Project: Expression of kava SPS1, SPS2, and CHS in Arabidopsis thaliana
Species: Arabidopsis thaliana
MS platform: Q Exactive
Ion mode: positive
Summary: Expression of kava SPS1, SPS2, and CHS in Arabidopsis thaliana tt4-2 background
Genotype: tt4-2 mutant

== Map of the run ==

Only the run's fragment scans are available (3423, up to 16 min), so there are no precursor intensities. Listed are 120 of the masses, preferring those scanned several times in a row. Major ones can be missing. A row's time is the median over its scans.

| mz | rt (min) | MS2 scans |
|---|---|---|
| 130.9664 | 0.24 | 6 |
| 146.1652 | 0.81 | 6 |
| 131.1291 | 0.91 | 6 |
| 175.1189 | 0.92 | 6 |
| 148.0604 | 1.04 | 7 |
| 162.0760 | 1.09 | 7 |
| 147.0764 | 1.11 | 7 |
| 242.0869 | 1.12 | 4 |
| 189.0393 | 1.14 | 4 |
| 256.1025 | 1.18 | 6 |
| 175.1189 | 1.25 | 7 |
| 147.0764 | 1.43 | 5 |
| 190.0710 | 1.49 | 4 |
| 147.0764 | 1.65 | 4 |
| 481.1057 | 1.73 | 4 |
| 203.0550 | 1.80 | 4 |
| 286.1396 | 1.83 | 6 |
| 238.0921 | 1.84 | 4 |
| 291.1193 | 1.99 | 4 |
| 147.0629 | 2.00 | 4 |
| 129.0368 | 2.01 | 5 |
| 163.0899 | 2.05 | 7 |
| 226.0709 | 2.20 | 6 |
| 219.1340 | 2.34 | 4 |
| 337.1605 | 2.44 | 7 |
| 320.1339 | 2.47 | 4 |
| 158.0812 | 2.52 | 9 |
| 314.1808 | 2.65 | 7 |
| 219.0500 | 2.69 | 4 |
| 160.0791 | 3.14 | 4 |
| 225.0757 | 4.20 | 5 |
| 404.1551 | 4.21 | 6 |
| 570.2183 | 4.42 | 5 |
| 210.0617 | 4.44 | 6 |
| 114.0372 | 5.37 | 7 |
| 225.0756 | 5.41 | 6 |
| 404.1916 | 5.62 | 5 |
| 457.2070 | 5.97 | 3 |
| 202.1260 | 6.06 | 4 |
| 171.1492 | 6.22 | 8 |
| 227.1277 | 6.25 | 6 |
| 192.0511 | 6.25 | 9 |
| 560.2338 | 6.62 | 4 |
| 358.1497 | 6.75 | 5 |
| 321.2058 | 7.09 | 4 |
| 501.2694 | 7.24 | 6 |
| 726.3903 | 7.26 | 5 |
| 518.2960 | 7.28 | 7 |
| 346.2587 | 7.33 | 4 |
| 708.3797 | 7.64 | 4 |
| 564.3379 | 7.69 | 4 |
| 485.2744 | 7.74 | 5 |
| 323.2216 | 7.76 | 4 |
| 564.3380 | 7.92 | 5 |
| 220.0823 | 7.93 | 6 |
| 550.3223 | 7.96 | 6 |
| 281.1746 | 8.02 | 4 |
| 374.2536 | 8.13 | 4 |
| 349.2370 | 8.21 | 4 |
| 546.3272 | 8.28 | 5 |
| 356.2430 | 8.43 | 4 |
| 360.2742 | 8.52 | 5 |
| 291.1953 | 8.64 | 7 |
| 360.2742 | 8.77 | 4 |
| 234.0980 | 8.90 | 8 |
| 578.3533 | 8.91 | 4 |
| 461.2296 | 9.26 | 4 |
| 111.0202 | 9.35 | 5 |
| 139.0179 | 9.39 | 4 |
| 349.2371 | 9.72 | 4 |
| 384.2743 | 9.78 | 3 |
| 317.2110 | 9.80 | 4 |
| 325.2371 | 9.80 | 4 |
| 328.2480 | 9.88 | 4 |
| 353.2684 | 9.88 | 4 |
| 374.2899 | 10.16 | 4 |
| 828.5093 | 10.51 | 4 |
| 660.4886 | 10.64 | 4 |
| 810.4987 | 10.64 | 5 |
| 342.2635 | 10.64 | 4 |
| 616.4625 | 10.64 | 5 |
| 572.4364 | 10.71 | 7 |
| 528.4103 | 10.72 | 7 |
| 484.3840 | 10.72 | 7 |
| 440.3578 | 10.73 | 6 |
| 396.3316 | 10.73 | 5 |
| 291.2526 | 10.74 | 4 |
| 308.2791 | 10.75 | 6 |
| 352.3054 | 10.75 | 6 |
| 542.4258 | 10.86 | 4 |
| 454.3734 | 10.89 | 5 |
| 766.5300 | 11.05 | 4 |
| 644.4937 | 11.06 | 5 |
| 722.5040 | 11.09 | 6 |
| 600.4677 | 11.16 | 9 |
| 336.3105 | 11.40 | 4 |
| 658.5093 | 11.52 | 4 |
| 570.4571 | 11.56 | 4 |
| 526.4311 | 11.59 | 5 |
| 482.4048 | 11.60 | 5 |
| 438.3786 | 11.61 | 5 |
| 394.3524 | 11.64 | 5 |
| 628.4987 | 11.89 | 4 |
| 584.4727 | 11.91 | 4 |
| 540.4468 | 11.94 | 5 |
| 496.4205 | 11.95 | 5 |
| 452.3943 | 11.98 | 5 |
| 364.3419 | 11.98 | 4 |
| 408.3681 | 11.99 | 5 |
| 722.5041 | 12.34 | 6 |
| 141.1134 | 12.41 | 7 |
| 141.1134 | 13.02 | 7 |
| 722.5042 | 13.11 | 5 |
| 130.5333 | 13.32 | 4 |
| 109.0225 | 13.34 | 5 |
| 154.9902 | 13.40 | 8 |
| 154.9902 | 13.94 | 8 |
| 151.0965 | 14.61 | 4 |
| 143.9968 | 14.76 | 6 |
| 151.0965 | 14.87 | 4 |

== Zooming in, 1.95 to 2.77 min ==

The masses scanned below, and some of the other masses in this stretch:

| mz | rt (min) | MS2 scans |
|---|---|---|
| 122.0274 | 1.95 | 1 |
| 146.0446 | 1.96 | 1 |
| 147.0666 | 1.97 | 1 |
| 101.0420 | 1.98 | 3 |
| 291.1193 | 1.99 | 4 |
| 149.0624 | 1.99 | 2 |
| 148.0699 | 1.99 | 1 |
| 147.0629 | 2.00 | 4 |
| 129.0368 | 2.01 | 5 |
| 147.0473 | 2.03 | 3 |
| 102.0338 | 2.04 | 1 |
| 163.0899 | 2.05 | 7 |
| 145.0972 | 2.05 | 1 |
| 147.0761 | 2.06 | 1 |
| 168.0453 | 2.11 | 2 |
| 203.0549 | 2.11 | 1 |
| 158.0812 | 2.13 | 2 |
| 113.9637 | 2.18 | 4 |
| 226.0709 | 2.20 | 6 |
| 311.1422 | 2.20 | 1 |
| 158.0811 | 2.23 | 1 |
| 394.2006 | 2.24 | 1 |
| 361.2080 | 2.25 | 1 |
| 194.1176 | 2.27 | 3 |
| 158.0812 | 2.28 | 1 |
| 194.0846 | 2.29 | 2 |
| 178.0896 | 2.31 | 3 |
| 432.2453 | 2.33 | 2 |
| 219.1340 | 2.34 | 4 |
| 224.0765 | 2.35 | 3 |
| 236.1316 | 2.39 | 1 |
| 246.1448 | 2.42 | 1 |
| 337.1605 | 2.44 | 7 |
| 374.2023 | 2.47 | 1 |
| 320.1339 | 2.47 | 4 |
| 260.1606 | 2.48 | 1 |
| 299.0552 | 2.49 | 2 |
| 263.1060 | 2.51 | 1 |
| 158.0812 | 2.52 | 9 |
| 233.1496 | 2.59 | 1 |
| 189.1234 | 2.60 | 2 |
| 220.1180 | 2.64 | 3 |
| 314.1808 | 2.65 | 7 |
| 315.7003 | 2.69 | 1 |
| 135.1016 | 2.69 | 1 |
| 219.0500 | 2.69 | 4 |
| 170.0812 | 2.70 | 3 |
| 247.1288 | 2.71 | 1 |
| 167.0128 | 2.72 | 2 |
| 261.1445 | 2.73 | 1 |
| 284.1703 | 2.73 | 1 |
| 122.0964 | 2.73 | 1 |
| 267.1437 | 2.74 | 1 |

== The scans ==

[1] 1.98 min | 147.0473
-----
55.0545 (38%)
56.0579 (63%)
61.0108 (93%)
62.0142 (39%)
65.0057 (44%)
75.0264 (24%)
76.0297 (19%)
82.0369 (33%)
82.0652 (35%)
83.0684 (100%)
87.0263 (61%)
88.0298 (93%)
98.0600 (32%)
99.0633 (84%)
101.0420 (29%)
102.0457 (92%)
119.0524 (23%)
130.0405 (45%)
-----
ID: The ion is C6H11O2S+. This ion alone may not settle the call. Some main peaks are unassigned, so the spectrum may be mixed.

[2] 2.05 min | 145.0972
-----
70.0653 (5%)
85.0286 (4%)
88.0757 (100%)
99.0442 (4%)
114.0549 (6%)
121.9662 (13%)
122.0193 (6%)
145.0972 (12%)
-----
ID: Likely formula C6H12N2O2 ([M+H]+, ion C6H13N2O2+).
Peak formulas, by exact mass:
- 70.0653 C4H8N+ (C2H5NO2 lost)
- 85.0286 C4H5O2+ (C2H8N2 lost)
- 88.0757 C4H10NO+ (C2H3NO lost)
- 99.0442 C5H7O2+ (CH6N2 lost)
- 114.0549 C5H8NO2+ (CH5N lost)
- 145.0972 C6H13N2O2+ precursor
Possible structures for C6H12N2O2 [M+H]+ (probability):
- N-methylmorpholine-4-carboxamide, CNC(=O)N1CCOCC1 (0.47)
- other (0.53)

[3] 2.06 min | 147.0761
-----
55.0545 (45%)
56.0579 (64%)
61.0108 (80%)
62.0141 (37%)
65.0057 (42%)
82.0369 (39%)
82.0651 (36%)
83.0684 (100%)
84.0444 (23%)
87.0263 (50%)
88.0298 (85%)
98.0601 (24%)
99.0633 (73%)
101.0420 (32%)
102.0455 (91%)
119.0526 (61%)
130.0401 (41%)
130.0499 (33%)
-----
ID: Precursor loses NH3 to 130.0499. Fragments with one fitting formula: 130.0499 C5H8NO3+, 98.0601 C5H8NO+, 84.0444 C4H6NO+, 82.0651 C5H8N+. Formula: undetermined. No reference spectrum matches.

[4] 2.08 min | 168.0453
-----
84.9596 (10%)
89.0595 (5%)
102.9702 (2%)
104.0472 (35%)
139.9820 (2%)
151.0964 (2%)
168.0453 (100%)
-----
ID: Likely 5-methylsulfinylpentyl nitrile, C[S+]([O-])CCCCC#N (C6H11NOS, [M+Na]+).
Peak formulas, by exact mass:
- 104.0472 C5H7NNa+ (CH4OS lost)
- 168.0453 C6H11NNaOS+ precursor
Possible structures for C6H11NOS [M+Na]+ (probability):
- 5-methylsulfinylpentyl nitrile, C[S+]([O-])CCCCC#N (0.75)
- other (0.25)

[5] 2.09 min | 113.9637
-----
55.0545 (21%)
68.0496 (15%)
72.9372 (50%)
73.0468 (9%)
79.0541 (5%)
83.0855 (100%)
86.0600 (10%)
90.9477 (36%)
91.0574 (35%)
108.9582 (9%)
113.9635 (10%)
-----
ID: Likely iron adduct ion: FeC2H4NO+. A better scan would help confirm this.

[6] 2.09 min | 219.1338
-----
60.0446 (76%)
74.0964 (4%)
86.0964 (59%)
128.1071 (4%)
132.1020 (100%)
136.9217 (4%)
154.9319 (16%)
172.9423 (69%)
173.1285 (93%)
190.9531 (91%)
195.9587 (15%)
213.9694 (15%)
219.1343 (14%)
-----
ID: [M+H]+ of C9H18N2O4; a weak lead is Serylleucine, CC(C)CC(NC(=O)C(N)CO)C(=O)O or something close to it.
Peak formulas, by exact mass:
- 60.0446 C2H6NO+
- 74.0964 C4H12N+
- 86.0964 C5H12N+
- 128.1071 C7H14NO+ (C2H5NO3 lost)
- 132.1020 C6H14NO2+ (C3H5NO2 lost)
- 173.1285 C8H17N2O2+ (CH2O2 lost)
- 219.1343 C9H19N2O4+ precursor

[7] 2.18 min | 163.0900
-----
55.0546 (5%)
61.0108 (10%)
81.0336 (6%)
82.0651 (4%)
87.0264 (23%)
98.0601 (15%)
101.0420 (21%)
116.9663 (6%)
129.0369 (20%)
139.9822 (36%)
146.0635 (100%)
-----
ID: Comes out with scan 4, and the two masses fit one molecule, C6H11NOS, as [M+Na]+ there and [M+NH4]+ here. That would make the ion C6H15N2OS+.
Peak formulas, by exact mass:
- 55.0546 C4H7+
- 61.0108 C2H5S+
- 81.0336 C5H5O+
- 82.0651 C5H8N+
- 87.0264 C4H7S+ (C2H8N2O lost)
- 98.0601 C5H8NO+
- 101.0420 C5H9S+ (CH6N2O lost)
- 146.0635 C6H12NOS+ (NH3 lost)
Possible structures for C6H11NOS [M+NH4]+ (probability):
- 5-methylsulfinylpentyl nitrile, C[S+]([O-])CCCCC#N (0.23)
- other (0.77)

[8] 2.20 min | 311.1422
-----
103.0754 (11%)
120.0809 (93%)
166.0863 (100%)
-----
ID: Ion formula probably C15H23N2O3S+.
Peak formulas, by exact mass:
- 103.0754 C5H11O2+
- 120.0809 C8H10N+
- 166.0863 C9H12NO2+

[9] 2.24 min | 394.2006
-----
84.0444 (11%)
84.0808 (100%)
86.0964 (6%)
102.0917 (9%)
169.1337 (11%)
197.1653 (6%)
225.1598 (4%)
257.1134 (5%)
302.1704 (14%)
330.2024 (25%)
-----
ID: Ion formula probably C16H32N3O6S+.
Peak formulas, by exact mass:
- 84.0444 C4H6NO+
- 84.0808 C5H10N+
- 86.0964 C5H12N+
- 102.0917 C5H12NO+
- 169.1337 C9H17N2O+
- 197.1653 C11H21N2O+
- 225.1598 C12H21N2O2+
- 257.1134 C11H17N2O5+
- 302.1704 C13H24N3O5+ (C3H8OS lost)
- 330.2024 C15H28N3O5+ (CH4OS lost)

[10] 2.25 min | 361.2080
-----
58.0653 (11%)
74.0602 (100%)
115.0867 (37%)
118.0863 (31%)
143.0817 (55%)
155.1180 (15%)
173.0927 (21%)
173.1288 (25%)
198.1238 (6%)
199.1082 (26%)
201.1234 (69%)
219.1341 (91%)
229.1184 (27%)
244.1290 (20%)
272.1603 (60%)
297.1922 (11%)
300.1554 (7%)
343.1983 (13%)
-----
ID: Likely formula C15H28N4O6 ([M+H]+, ion C15H29N4O6+). Likely class: Polypeptides.
Peak formulas, by exact mass:
- 58.0653 C3H8N+
- 74.0602 C3H8NO+
- 115.0867 C5H11N2O+
- 118.0863 C5H12NO2+
- 143.0817 C6H11N2O2+
- 155.1180 C8H15N2O+
- 173.0927 C7H13N2O3+
- 173.1288 C8H17N2O2+
- 198.1238 C9H16N3O2+
- 199.1082 C9H15N2O3+
- 201.1234 C9H17N2O3+
- 219.1341 C9H19N2O4+
- 229.1184 C10H17N2O4+
- 244.1290 C10H18N3O4+
- 272.1603 C12H22N3O4+ (C3H7NO2 lost)
- 297.1922 C14H25N4O3+ (CH2O2 + H2O lost)
- 300.1554 C13H22N3O5+ (C2H7NO lost)
- 343.1983 C15H27N4O5+ (H2O lost)
Possible structures for C15H28N4O6 [M+H]+ (probability):
- CC(N)C(=O)NC(C)C(=O)NC(C(=O)NC(C(=O)O)C(C)C)C(C)O (in silico) (0.15)
- other (0.85)

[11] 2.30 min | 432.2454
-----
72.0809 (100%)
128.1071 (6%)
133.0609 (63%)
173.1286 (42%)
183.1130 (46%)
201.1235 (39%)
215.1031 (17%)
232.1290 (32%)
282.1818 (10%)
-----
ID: Likely formula C18H33N5O7 ([M+H]+, ion C18H34N5O7+).
Peak formulas, by exact mass:
- 72.0809 C4H10N+
- 128.1071 C7H14NO+
- 133.0609 C4H9N2O3+
- 173.1286 C8H17N2O2+
- 183.1130 C9H15N2O2+
- 201.1235 C9H17N2O3+
- 215.1031 C9H15N2O4+
- 232.1290 C9H18N3O4+
- 282.1818 C14H24N3O3+

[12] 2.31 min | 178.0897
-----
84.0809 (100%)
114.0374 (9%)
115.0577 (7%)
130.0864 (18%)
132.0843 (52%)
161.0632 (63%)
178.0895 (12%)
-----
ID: Likely formula C7H15NO2S ([M+H]+, ion C7H16NO2S+).
Peak formulas, by exact mass:
- 84.0809 C5H10N+ (C2H6O2S lost)
- 114.0374 C5H8NS+
- 115.0577 C6H11S+ (CH5NO2 lost)
- 130.0864 C6H12NO2+ (CH4S lost)
- 132.0843 C6H14NS+ (CH2O2 lost)
- 161.0632 C7H13O2S+ (NH3 lost)
- 178.0895 C7H16NO2S+ precursor
Possible structures for C7H15NO2S [M+H]+ (probability):
- Dihomomethionine, CSCCCCC(N)C(=O)O (0.19)
- other (0.81)

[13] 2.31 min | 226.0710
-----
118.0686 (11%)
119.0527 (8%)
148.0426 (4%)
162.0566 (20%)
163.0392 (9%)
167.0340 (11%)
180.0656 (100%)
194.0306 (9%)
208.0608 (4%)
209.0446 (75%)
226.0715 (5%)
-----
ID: Tentatively 3-carboxytyrosine, NC(Cc1ccc(O)c(C(=O)O)c1)C(=O)O (C10H11NO5, [M+H]+).
Peak formulas, by exact mass:
- 163.0392 C9H7O3+ (CH5NO2 lost)
- 167.0340 C8H7O4+ (C2H5NO lost)
- 180.0656 C9H10NO3+ (CH2O2 lost)
- 208.0608 C10H10NO4+ (H2O lost)
- 209.0446 C10H9O5+ (NH3 lost)
- 226.0715 C10H12NO5+ precursor
Possible structures for C10H11NO5 [M+H]+ (probability):
- 3-carboxytyrosine, NC(Cc1ccc(O)c(C(=O)O)c1)C(=O)O (0.55)
- other (0.45)

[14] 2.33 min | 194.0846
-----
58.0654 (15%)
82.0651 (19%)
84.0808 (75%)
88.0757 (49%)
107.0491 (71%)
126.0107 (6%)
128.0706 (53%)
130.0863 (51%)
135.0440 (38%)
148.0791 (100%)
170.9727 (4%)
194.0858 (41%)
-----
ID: Likely formula C7H15NO3S ([M+H]+, ion C7H16NO3S+).
Peak formulas, by exact mass:
- 58.0654 C3H8N+
- 82.0651 C5H8N+
- 84.0808 C5H10N+
- 88.0757 C4H10NO+
- 107.0491 C7H7O+
- 128.0706 C6H10NO2+
- 130.0863 C6H12NO2+ (CH4OS lost)
- 148.0791 C6H14NOS+ (CH2O2 lost)
- 194.0858 C7H16NO3S+ precursor
Possible structures for C7H15NO3S [M+H]+ (probability):
- 2-(2-hydroxyethylamino)-4-methylsulfanylbutanoic acid, CSCCC(NCCO)C(=O)O (0.15)
- CC(O)CNC(CCS)C(=O)O (0.15)
- CC(CO)NC(CCS)C(=O)O (0.08)
- other (0.62)

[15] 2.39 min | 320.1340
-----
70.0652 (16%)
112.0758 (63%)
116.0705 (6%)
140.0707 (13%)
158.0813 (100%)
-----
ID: The ion is C13H22NO8+. Likely class: Carboxylic acids and derivatives.
Peak formulas, by exact mass:
- 70.0652 C4H8N+
- 112.0758 C6H10NO+
- 116.0705 C5H10NO2+
- 140.0707 C7H10NO2+
- 158.0813 C7H12NO3+

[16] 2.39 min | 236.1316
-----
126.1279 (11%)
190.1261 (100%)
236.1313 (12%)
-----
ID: Likely formula C10H21NO3S ([M+H]+, ion C10H22NO3S+).
Peak formulas, by exact mass:
- 126.1279 C8H16N+
- 190.1261 C9H20NOS+ (CH2O2 lost)
- 236.1313 C10H22NO3S+ precursor

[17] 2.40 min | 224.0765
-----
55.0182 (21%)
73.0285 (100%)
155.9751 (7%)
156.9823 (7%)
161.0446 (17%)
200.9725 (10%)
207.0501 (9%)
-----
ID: Likely formula C7H10O7 ([M+NH4]+, ion C7H14NO7+).
Peak formulas, by exact mass:
- 55.0182 C3H3O+
- 73.0285 C3H5O2+
- 161.0446 C6H9O5+ (CH5NO2 lost)
- 207.0501 C7H11O7+ (NH3 lost)

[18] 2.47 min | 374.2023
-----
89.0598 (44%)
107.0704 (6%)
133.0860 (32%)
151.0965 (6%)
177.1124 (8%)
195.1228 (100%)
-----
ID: [M+NH4]+ of C14H28O10; a weak lead is OCCOCCOCCOCCOC1OC(CO)C(O)C(O)C1O or something close to it. Likely class: Organooxygen compounds.
Peak formulas, by exact mass:
- 89.0598 C4H9O2+
- 107.0704 C4H11O3+
- 133.0860 C6H13O3+
- 151.0965 C6H15O4+
- 177.1124 C8H17O4+
- 195.1228 C8H19O5+

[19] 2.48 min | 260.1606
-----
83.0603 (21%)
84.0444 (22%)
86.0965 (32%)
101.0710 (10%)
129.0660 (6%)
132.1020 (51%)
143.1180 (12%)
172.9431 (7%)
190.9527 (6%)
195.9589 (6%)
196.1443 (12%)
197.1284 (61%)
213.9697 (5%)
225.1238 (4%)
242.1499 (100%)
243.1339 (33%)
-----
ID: Likely formula C11H21N3O4 ([M+H]+, ion C11H22N3O4+).
Peak formulas, by exact mass:
- 83.0603 C4H7N2+
- 84.0444 C4H6NO+
- 86.0965 C5H12N+
- 101.0710 C4H9N2O+
- 129.0660 C5H9N2O2+
- 132.1020 C6H14NO2+
- 143.1180 C7H15N2O+
- 196.1443 C10H18N3O+ (CH2O2 + H2O lost)
- 197.1284 C10H17N2O2+ (CH5NO2 lost)
- 225.1238 C11H17N2O3+ (H2O + NH3 lost)
- 242.1499 C11H20N3O3+ (H2O lost)
- 243.1339 C11H19N2O4+ (NH3 lost)
Possible structures for C11H21N3O4 [M+H]+ (probability):
- Gln-Ile, CCC(C)C(NC(=O)C(N)CCC(N)=O)C(=O)O (0.10)
- Gln-Leu, CC(C)CC(NC(=O)C(N)CCC(N)=O)C(=O)O (0.06)
- other (0.84)

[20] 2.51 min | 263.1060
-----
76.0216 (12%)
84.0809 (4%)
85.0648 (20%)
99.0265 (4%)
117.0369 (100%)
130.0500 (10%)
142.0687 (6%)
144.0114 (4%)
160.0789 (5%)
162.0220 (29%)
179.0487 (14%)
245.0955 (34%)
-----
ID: Likely formula C10H18N2O4S ([M+H]+, ion C10H19N2O4S+).
Peak formulas, by exact mass:
- 76.0216 C2H6NS+
- 84.0809 C5H10N+
- 85.0648 C5H9O+
- 99.0265 C5H7S+
- 117.0369 C5H9OS+
- 130.0500 C5H8NO3+
- 142.0687 C7H12NS+
- 144.0114 C5H6NO2S+
- 160.0789 C7H14NOS+
- 162.0220 C5H8NO3S+
- 179.0487 C5H11N2O3S+ (C5H8O lost)
- 245.0955 C10H17N2O3S+ (H2O lost)

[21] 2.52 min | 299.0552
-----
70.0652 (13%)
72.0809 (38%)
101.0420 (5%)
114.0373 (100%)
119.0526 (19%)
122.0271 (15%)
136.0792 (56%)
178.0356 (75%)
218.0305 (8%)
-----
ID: Tentatively Sulforaphane-cysteine, C[S+]([O-])CCCCNC(=S)SCC(N)C(=O)O (C9H18N2O3S3, [M+H]+).
Peak formulas, by exact mass:
- 70.0652 C4H8N+
- 72.0809 C4H10N+
- 101.0420 C5H9S+
- 114.0373 C5H8NS+
- 119.0526 C5H11OS+
- 122.0271 C3H8NO2S+
- 136.0792 C5H14NOS+
- 178.0356 C6H12NOS2+
- 218.0305 C8H12NO2S2+
Possible structures for C9H18N2O3S3 [M+H]+ (probability):
- Sulforaphane-cysteine, C[S+]([O-])CCCCNC(=S)SCC(N)C(=O)O (0.53)
- other (0.47)

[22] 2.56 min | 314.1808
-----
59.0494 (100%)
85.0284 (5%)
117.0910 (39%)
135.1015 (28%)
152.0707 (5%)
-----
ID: Likely formula C12H24O8 ([M+NH4]+, ion C12H28NO8+).
Peak formulas, by exact mass:
- 59.0494 C3H7O+
- 85.0284 C4H5O2+
- 117.0910 C6H13O2+
- 135.1015 C6H15O3+
- 152.0707 C8H10NO2+

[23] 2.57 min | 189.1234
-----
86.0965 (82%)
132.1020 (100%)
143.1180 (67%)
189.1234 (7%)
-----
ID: Likely formula C8H16N2O3 ([M+H]+, ion C8H17N2O3+).
Peak formulas, by exact mass:
- 86.0965 C5H12N+
- 132.1020 C6H14NO2+ (C2H3NO lost)
- 143.1180 C7H15N2O+ (CH2O2 lost)
- 189.1234 C8H17N2O3+ precursor
Possible structures for C8H16N2O3 [M+H]+ (probability):
- Gly-Ile, CCC(C)C(NC(=O)CN)C(=O)O (0.16)
- Gly-Leu, CC(C)CC(NC(=O)CN)C(=O)O (0.12)
- other (0.72)

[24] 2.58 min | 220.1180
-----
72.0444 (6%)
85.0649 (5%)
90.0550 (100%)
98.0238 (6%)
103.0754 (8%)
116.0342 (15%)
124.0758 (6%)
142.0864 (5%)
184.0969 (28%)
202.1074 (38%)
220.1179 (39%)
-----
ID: Neutral formula C9H17NO5 ([M+H]+); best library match pantothenic acid, SMILES CC(C)(CO)C(O)C(=O)NCCC(=O)O.
Peak formulas, by exact mass:
- 72.0444 C3H6NO+
- 85.0649 C5H9O+
- 90.0550 C3H8NO2+
- 98.0238 C4H4NO2+
- 103.0754 C5H11O2+ (*C(O)C(C)(C)CO)
- 116.0342 C4H6NO3+ (*C(=O)NCCC(=O)O)
- 124.0758 C7H10NO+
- 142.0864 C7H12NO2+ (C2H6O3 lost)
- 184.0969 C9H14NO3+ (2 H2O lost)
- 202.1074 C9H16NO4+ (H2O lost)
- 220.1179 C9H18NO5+ precursor

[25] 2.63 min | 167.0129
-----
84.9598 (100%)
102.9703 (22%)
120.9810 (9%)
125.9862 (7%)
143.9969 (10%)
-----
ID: Reads as inorganic or metal-containing ion.

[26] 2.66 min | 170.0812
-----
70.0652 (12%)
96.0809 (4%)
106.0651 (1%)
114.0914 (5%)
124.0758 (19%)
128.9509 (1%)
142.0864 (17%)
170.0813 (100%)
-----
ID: The ion is C8H12NO3+.
Peak formulas, by exact mass:
- 70.0652 C4H8N+
- 96.0809 C6H10N+ (C2H2O3 lost)
- 106.0651 C7H8N+ (CH2O2 + H2O lost)
- 114.0914 C6H12NO+ (C2O2 lost)
- 124.0758 C7H10NO+ (CH2O2 lost)
- 142.0864 C7H12NO2+ (CO lost)
- 170.0813 C8H12NO3+ precursor
Possible structures for C8H11NO3 [M+H]+ (probability):
- CC1OC(=O)C2CCCN2C1=O (0.13)
- other (0.87)

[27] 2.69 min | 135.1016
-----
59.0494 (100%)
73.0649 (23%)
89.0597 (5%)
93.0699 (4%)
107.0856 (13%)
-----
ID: Likely Diglyme, COCCOCCOC (C6H14O3, [M+H]+). Likely class: Organooxygen compounds.
Peak formulas, by exact mass:
- 59.0494 C3H7O+ (C3H8O2 lost)
- 73.0649 C4H9O+ (C2H6O2 lost)
- 89.0597 C4H9O2+ (C2H6O lost)
Possible structures for C6H14O3 [M+H]+ (probability):
- Diglyme, COCCOCCOC (0.71)
- other (0.29)

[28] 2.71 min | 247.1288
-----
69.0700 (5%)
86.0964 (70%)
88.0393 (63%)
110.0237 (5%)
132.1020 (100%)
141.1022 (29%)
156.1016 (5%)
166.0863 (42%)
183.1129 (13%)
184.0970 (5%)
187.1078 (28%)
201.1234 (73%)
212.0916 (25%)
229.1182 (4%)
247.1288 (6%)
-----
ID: [M+H]+, C10H18N2O5, OC(=O)C(CC(C)C)NC(=O)C(N)CC(=O)O, aspartylleucine [level 2] Isomers are not excluded.
Peak formulas, by exact mass:
- 69.0700 C5H9+
- 86.0964 C5H12N+
- 88.0393 C3H6NO2+
- 110.0237 C5H4NO2+
- 132.1020 C6H14NO2+
- 141.1022 C7H13N2O+
- 156.1016 C8H14NO2+ (C2H5NO3 lost)
- 166.0863 C9H12NO2+
- 183.1129 C9H15N2O2+ (CH2O2 + H2O lost)
- 184.0970 C9H14NO3+ (CH5NO2 lost)
- 187.1078 C8H15N2O3+ (C2H4O2 lost)
- 201.1234 C9H17N2O3+ (CH2O2 lost)
- 212.0916 C10H14NO4+ (H2O + NH3 lost)
- 229.1182 C10H17N2O4+ (H2O lost)
- 247.1288 C10H19N2O5+ precursor

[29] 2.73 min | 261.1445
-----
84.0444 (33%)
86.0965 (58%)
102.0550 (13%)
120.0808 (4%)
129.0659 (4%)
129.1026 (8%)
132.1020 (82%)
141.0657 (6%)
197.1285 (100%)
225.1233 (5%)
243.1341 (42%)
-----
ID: Likely formula C11H20N2O5 ([M+H]+, ion C11H21N2O5+). Likely class: Carboxylic acids and derivatives.
Peak formulas, by exact mass:
- 84.0444 C4H6NO+
- 86.0965 C5H12N+
- 102.0550 C4H8NO2+
- 120.0808 C8H10N+
- 129.0659 C5H9N2O2+
- 129.1026 C6H13N2O+
- 132.1020 C6H14NO2+
- 141.0657 C6H9N2O2+
- 197.1285 C10H17N2O2+ (CH2O2 + H2O lost)
- 225.1233 C11H17N2O3+ (2 H2O lost)
- 243.1341 C11H19N2O4+ (H2O lost)
Possible structures for C11H20N2O5 [M+H]+ (probability):
- Glu-Leu, CC(C)CC(NC(=O)C(N)CCC(=O)O)C(=O)O (0.50)
- glutamylisoleucine, CCC(C)C(NC(=O)C(N)CCC(=O)O)C(=O)O (0.04)
- other (0.46)

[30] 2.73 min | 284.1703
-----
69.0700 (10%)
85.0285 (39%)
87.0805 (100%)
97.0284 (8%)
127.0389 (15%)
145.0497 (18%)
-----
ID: The ion is C11H26NO7+.
Peak formulas, by exact mass:
- 69.0700 C5H9+
- 85.0285 C4H5O2+
- 87.0805 C5H11O+
- 97.0284 C5H5O2+
- 127.0389 C6H7O3+
- 145.0497 C6H9O4+

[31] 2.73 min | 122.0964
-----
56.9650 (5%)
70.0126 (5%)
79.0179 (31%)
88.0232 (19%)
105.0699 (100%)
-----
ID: The ion is C8H12N+.
Peak formulas, by exact mass:
- 105.0699 C8H9+ (NH3 lost)

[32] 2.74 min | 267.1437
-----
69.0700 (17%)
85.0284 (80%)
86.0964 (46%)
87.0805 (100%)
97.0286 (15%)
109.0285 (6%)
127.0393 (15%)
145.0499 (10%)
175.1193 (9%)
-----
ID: Precursor loses C6H12O6 to 87.0805. Fragments with one fitting formula: 87.0805 C5H11O+, 86.0964 C5H12N+, 69.0700 C5H9+. Formula: undetermined. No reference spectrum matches.

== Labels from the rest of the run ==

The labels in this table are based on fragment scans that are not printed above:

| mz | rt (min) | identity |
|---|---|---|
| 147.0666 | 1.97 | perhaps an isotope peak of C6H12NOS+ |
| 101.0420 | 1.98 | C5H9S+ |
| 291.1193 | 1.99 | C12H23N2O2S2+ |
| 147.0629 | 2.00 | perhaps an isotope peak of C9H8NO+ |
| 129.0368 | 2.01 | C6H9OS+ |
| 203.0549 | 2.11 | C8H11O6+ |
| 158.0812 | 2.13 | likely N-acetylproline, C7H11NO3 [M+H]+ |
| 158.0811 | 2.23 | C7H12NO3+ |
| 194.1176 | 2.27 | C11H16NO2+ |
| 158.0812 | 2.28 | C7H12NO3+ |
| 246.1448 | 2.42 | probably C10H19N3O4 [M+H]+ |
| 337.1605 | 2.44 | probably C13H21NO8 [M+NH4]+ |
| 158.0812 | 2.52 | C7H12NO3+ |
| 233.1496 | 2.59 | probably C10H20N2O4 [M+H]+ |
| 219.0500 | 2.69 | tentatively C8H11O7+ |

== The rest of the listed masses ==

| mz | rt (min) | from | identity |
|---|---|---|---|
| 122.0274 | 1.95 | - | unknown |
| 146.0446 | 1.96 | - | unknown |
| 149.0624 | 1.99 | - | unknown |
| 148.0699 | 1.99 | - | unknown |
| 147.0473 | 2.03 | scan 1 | probably C6H11O2S+ (the spectrum may be mixed) |
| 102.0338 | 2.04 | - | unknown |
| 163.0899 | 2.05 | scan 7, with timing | probably [M+NH4]+ of the molecule that gives 168.0453 (likely 5-methylsulfinylpentyl nitrile) |
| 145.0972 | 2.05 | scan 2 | probably C6H12N2O2 [M+H]+ |
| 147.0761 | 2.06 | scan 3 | unknown |
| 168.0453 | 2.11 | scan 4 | likely 5-methylsulfinylpentyl nitrile, C6H11NOS [M+Na]+ |
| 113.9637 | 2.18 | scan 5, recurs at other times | probably an iron adduct ion (perhaps background, or a peak's tail) |
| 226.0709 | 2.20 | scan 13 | tentatively 3-carboxytyrosine, C10H11NO5 [M+H]+ |
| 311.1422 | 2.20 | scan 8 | tentatively C15H23N2O3S+ |
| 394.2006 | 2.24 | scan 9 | tentatively C16H32N3O6S+ |
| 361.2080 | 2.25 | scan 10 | probably C15H28N4O6 [M+H]+ |
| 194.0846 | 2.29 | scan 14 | probably C7H15NO3S [M+H]+ |
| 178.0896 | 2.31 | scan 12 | probably C7H15NO2S [M+H]+ |
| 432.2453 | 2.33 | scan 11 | probably C18H33N5O7 [M+H]+ |
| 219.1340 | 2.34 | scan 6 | tentatively Serylleucine or an isomer, C9H18N2O4 [M+H]+ |
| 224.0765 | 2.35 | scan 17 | probably C7H10O7 [M+NH4]+ |
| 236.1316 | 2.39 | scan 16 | probably C10H21NO3S [M+H]+ |
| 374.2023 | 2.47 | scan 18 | tentatively OCCOCCOCCOCCOC1OC(CO)C(O)C(O)C1O or an isomer, C14H28O10 [M+NH4]+, usually a lab contaminant |
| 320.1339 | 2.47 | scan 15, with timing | probably [M+H]+ of the molecule that gives 337.1605 (C13H21NO8) |
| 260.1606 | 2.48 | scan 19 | probably C11H21N3O4 [M+H]+ |
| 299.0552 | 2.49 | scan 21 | tentatively Sulforaphane-cysteine, C9H18N2O3S3 [M+H]+ |
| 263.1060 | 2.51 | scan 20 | probably C10H18N2O4S [M+H]+ |
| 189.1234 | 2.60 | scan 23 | probably C8H16N2O3 [M+H]+ |
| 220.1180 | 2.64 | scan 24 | putatively pantothenic acid, C9H17NO5 [M+H]+ |
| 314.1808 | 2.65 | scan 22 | probably C12H24O8 [M+NH4]+ |
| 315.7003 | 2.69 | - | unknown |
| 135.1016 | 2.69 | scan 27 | likely Diglyme, C6H14O3 [M+H]+, usually a lab contaminant |
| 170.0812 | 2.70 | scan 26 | C8H12NO3+ |
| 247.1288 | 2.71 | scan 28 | putatively aspartylleucine or an isomer, C10H18N2O5 [M+H]+ |
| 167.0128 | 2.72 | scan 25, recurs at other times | probably an inorganic or metal-containing ion (perhaps background, or a peak's tail) |
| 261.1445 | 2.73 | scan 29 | probably C11H20N2O5 [M+H]+ |
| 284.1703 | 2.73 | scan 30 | C11H26NO7+ |
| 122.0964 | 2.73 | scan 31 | C8H12N+ |
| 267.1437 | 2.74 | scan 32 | unknown |

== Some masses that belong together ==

- At 2.11 min, 2 masses probably come from one molecule, likely 5-methylsulfinylpentyl nitrile (C6H11NOS): 168.0453 [M+Na]+ and 163.0899 [M+NH4]+.
- At 2.44 min, 2 masses probably come from one molecule, C13H21NO8: 337.1605 [M+NH4]+ and 320.1339 [M+H]+.